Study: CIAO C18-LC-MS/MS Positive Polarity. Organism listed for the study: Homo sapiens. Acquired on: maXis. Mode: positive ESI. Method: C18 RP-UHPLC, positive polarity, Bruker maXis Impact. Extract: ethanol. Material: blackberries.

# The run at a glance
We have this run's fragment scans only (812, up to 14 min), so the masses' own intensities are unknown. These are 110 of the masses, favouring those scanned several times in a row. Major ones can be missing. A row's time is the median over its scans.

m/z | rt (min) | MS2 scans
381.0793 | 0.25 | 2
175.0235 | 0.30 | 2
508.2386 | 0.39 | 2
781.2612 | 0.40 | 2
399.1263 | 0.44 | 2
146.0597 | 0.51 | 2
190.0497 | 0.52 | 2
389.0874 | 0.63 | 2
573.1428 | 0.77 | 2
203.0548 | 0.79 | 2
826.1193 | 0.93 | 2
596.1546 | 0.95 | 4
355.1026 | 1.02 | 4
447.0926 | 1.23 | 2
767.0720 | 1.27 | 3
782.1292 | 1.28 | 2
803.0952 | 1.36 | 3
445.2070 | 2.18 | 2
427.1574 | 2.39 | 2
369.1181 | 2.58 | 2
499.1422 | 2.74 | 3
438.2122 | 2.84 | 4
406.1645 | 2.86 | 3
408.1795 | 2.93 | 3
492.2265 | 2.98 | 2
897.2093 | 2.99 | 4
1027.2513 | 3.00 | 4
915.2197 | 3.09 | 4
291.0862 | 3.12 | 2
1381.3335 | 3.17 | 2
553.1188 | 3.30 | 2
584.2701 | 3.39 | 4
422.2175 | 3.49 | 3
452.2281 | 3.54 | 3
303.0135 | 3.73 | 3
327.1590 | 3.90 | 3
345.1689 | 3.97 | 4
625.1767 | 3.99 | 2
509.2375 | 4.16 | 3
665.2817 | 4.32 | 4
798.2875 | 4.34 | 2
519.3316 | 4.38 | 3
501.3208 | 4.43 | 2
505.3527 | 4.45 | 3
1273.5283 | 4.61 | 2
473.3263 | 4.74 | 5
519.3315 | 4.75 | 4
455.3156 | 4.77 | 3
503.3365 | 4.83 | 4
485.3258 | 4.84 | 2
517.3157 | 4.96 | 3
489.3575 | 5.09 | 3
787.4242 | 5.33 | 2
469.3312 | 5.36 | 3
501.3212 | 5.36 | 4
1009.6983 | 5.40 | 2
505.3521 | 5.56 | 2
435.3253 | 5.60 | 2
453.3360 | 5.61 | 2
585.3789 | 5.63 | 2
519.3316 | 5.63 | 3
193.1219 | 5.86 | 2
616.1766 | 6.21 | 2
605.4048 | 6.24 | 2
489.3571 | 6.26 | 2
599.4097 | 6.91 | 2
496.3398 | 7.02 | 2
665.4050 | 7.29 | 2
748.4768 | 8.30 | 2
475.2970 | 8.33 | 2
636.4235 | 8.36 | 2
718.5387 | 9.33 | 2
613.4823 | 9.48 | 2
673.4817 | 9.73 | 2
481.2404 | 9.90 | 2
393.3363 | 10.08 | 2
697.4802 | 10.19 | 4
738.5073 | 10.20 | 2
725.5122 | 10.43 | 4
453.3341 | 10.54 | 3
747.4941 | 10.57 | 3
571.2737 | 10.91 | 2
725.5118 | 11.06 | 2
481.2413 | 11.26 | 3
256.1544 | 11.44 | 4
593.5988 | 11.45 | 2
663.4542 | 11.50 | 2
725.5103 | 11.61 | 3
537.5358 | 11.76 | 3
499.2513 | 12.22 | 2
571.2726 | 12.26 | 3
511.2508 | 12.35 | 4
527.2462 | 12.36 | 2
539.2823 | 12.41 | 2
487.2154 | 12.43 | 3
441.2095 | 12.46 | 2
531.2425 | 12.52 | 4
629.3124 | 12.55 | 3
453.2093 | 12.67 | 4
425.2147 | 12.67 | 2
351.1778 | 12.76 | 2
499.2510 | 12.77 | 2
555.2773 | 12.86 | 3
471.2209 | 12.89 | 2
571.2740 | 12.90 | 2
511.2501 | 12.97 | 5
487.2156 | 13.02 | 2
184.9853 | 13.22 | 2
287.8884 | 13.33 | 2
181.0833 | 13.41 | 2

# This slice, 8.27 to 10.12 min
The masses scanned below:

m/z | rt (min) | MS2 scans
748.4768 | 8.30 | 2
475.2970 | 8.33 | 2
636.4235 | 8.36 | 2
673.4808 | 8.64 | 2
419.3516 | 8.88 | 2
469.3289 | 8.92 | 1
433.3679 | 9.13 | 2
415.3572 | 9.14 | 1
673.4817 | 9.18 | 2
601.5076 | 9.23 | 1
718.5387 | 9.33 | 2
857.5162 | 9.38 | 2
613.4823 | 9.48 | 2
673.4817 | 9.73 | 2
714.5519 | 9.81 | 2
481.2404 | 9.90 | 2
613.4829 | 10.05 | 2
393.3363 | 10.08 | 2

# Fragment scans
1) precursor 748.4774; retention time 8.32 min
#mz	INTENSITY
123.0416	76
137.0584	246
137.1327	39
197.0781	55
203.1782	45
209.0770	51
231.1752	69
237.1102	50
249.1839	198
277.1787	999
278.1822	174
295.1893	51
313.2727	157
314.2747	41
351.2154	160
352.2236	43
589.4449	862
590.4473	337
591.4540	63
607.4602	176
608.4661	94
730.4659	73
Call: Best ion formula, uncertain: C38H71NO11P+.
Annotated peaks:
203.1782 C15H23+
249.1839 C16H25O2+
277.1787 C17H25O3+
295.1893 C17H27O4+
313.2727 C19H37O3+
351.2154 C20H31O5+
352.2236 C16H35NO5P+
589.4449 C36H61O6+
591.4540 C36H64O4P+
608.4661 C32H67NO7P+
730.4659 C38H69NO10P+ (loss of H2O)

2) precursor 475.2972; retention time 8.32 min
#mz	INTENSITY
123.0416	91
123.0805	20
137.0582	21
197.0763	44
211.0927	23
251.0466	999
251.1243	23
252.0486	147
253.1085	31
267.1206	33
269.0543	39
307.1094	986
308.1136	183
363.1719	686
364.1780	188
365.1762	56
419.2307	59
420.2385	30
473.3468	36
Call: C28H44O4P+; most likely C28H43O4P as [M+H]+. No structure assigned. Likely class: Organic phosphoric acids and derivatives.
Annotated peaks:
251.0466 C12H12O4P+
307.1094 C16H20O4P+
363.1719 C20H28O4P+

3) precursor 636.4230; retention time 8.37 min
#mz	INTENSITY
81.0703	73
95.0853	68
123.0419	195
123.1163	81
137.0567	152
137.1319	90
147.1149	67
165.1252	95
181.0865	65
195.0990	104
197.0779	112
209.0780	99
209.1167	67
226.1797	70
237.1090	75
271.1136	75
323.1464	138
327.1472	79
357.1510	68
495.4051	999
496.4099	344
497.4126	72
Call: A weak lead: PE 27:1;O, C32H62NO9P, [M+H]+. This scan alone may not settle the call.
Annotated peaks:
81.0703 C6H9+
95.0853 C7H11+
123.1163 C9H15+
137.1319 C10H17+
209.1167 C12H17O3+
226.1797 C13H24NO2+
495.4051 C30H55O5+

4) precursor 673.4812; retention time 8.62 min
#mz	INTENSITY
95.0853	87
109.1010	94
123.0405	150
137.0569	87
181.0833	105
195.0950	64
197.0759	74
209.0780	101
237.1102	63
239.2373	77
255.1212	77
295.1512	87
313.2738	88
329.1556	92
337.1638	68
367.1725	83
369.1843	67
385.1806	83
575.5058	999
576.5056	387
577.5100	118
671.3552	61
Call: Best ion formula, uncertain: C37H70O8P+. This spectrum alone may not be enough to confirm it.

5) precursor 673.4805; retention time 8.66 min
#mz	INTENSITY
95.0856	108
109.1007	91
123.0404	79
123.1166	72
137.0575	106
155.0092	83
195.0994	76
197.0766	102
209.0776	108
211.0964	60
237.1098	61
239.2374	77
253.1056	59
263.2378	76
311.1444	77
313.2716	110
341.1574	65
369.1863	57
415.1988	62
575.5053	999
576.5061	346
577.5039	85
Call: Small ions: 123.1166 C9H15+, 109.1007 C8H13+, 95.0856 C7H11+.

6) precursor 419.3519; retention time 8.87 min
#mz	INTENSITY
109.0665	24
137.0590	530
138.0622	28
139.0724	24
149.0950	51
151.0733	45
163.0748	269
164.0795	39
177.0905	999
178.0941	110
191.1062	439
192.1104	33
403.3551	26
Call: C27H47O3+; most likely C27H46O3 as [M+H]+. No structure assigned. Likely class: Prenol lipids.
Chance of each structure for C27H46O3 [M+H]+:
Cc1cc(O)cc2c1OC(C)(CCCC(C)CCCC(C)CCCC(C)CO)CC2 0.49
other 0.51
Annotated peaks:
137.0590 C8H9O2+
149.0950 C10H13O+
163.0748 C10H11O2+
177.0905 C11H13O2+
191.1062 C12H15O2+

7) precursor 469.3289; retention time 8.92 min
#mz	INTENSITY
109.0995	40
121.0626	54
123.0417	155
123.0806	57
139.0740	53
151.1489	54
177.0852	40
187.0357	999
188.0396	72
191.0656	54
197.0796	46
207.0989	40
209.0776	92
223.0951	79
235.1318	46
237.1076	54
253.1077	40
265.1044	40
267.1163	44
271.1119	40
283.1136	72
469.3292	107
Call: Best ion formula, uncertain: C28H46NaO4+.
Annotated peaks:
121.0626 C6H10NaO+
123.0806 C8H11O+
187.0357 C9H8NaO3+
197.0796 C10H13O4+
207.0989 C10H16NaO3+
209.0776 C9H14NaO4+
223.0951 C12H15O4+
235.1318 C14H19O3+
469.3292 C28H46NaO4+ precursor

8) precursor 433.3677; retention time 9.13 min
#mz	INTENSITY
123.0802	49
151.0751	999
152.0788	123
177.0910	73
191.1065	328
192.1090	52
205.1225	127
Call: C28H49O3+; most likely C28H48O3 as [M+H]+. No structure assigned. Likely class: Prenol lipids.
Annotated peaks:
123.0802 C8H11O+
151.0751 C9H11O2+
177.0910 C11H13O2+
191.1065 C12H15O2+
205.1225 C13H17O2+

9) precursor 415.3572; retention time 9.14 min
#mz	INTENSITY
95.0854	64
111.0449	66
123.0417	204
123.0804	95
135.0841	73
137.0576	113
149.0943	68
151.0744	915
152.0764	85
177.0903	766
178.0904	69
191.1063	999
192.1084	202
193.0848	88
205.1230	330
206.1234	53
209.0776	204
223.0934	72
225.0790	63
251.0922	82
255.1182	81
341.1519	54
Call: Ion formula C28H47O2+; adduct and structure open. This ion alone may not settle the call.
Annotated peaks:
95.0854 C7H11+
123.0804 C8H11O+
151.0744 C9H11O2+
177.0903 C11H13O2+
191.1063 C12H15O2+

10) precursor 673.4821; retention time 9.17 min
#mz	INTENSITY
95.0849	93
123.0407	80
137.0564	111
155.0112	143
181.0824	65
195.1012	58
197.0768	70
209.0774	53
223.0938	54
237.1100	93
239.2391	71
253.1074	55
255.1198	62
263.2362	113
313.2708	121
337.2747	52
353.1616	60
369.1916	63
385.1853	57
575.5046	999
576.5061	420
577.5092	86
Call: Ion formula C37H70O8P+; adduct and structure open. This scan alone may not settle the call.

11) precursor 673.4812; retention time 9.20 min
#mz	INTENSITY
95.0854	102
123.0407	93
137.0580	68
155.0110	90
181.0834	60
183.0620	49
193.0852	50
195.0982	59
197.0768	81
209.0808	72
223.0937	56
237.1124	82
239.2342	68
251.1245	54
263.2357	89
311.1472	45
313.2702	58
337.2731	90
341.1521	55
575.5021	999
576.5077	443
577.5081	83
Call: C37H70O8P+; most likely C37H69O8P as [M+H]+. No structure assigned. Likely class: Glycerophospholipids.
Annotated peaks:
95.0854 C7H11+
155.0110 C3H8O5P+
193.0852 C11H13O3+
209.0808 C11H13O4+
237.1124 C13H17O4+
263.2357 C18H31O+
337.2731 C21H37O3+
575.5021 C37H67O4+ (loss of H3PO4)

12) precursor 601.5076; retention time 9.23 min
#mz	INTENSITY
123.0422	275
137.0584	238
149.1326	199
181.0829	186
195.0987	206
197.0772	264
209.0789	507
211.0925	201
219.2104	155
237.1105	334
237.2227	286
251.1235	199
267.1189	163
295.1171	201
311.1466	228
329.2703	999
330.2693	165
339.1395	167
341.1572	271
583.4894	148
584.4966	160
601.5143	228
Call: Small ions: 149.1326 C11H17+.

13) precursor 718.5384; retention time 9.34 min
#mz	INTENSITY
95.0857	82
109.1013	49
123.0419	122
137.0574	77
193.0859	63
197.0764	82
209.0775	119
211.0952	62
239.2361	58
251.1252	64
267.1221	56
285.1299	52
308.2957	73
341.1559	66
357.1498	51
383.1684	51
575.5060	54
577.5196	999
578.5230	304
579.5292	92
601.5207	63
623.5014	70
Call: PE 34:1, C39H76NO8P, [M+H]+; phosphatidylethanolamine by its class-specific fragments.
Annotated peaks:
95.0857 C7H11+
109.1013 C8H13+
193.0859 C11H13O3+
211.0952 C11H15O4+
239.2361 C16H31O+
267.1221 C14H19O5+
577.5196 C37H69O4+
623.5014 C34H72O7P+ (loss of C5H5NO)

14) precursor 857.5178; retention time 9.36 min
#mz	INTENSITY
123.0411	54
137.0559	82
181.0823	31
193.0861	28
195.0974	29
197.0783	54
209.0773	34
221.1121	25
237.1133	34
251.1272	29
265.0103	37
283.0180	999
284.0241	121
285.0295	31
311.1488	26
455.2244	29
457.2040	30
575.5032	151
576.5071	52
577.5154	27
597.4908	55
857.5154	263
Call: C43H79NaO13P+; most likely C43H79O13P as [M+Na]+. No structure assigned. This scan alone may not settle the call.
Annotated peaks:
197.0783 C8H14NaO4+
283.0180 C6H13NaO9P+
575.5032 C37H67O4+
857.5154 C43H79NaO13P+ precursor

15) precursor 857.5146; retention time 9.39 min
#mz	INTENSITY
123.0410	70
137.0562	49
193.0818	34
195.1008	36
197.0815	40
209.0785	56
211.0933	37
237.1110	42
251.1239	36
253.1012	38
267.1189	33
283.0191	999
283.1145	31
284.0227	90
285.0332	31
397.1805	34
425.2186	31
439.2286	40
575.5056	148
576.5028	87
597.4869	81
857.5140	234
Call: C43H79NaO13P+; most likely C43H79O13P as [M+Na]+. No structure assigned. Likely class: Glycerophospholipids.
Annotated peaks:
137.0562 C6H10NaO2+
209.0785 C9H14NaO4+
237.1110 C13H17O4+
283.0191 C6H13NaO9P+
597.4869 C39H65O4+
857.5140 C43H79NaO13P+ precursor

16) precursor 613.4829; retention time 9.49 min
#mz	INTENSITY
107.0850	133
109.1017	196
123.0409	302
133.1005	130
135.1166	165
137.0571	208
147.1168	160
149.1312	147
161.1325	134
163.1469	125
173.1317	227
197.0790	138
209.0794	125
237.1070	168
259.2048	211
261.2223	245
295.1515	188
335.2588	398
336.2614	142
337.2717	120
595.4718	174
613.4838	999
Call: Ion formula C39H65O5+; adduct and structure open.

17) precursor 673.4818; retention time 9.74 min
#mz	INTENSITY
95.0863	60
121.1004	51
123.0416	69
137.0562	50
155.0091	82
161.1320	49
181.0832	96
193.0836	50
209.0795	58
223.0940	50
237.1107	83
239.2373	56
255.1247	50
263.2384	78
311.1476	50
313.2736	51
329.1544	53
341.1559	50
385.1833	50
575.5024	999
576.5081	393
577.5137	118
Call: Probably PA 34:2, C37H69O8P, as [M+H]+.
Annotated peaks:
121.1004 C9H13+
155.0091 C3H8O5P+
161.1320 C12H17+
209.0795 C11H13O4+
237.1107 C13H17O4+
239.2373 C16H31O+
313.2736 C19H37O3+
575.5024 C37H67O4+ (loss of H3PO4)

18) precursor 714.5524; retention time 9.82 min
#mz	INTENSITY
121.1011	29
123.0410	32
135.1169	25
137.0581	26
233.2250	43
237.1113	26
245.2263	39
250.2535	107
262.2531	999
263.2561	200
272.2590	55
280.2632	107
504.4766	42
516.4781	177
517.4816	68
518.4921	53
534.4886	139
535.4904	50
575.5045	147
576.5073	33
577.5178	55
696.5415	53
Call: A weak lead: HexCer 34:2;O3, C40H75NO9, [M+H]+.
Annotated peaks:
233.2250 C17H29+
262.2531 C18H32N+
280.2632 C18H34NO+
504.4766 C33H62NO2+
516.4781 C34H62NO2+
518.4921 C34H64NO2+
534.4886 C34H64NO3+
577.5178 C37H69O4+
696.5415 C40H74NO8+ (loss of H2O)

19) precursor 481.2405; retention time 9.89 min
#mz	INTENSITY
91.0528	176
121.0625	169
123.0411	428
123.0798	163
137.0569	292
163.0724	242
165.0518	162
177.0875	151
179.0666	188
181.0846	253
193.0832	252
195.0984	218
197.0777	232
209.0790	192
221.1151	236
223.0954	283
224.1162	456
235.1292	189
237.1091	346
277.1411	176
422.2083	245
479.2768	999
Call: Small ions: 123.0798 C8H11O+.

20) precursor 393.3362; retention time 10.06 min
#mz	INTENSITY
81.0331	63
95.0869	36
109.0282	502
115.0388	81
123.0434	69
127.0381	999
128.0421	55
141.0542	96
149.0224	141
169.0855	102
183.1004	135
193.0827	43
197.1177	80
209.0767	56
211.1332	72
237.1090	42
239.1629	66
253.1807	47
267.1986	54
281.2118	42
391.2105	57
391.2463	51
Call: Small ions: 141.0542 C7H9O3+, 115.0388 C5H7O3+, 109.0282 C6H5O2+, 81.0331 C5H5O+.

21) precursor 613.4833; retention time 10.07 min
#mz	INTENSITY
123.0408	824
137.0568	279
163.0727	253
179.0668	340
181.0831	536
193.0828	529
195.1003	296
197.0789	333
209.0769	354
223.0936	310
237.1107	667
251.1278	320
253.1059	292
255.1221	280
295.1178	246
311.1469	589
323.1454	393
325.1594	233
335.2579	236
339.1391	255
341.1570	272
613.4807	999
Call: Best ion formula, uncertain: C39H65O5+.

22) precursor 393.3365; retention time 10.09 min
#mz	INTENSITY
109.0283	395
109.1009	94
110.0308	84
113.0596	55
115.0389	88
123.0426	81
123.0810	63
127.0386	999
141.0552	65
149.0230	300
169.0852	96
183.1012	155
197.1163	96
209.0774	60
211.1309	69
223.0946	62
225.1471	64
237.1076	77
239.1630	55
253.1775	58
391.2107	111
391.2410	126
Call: Small ions: 127.0386 C6H7O3+, 115.0389 C5H7O3+, 113.0596 C6H9O2+, 109.1009 C8H13+, 109.0283 C6H5O2+.

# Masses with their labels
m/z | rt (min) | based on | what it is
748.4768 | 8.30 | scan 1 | tentatively C38H71NO11P+
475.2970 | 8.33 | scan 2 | probably C28H43O4P [M+H]+
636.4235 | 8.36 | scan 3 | tentatively PE 27:1;O, C32H62NO9P [M+H]+
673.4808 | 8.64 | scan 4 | tentatively C37H70O8P+
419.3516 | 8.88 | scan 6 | probably C27H46O3 [M+H]+
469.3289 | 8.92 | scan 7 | tentatively C28H46NaO4+
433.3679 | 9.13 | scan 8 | probably C28H48O3 [M+H]+
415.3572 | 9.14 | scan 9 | probably C28H47O2+
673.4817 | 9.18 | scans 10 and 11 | probably C37H69O8P [M+H]+
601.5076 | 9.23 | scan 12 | no label
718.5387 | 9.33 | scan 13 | PE 34:1, C39H76NO8P [M+H]+
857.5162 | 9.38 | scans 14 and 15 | probably C43H79O13P [M+Na]+
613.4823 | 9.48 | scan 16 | probably C39H65O5+
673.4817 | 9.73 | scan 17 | likely PA 34:2, C37H69O8P [M+H]+
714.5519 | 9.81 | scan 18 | tentatively HexCer 34:2;O3, C40H75NO9 [M+H]+
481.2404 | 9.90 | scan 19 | no label
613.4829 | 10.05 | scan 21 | tentatively C39H65O5+
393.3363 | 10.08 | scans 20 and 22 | no label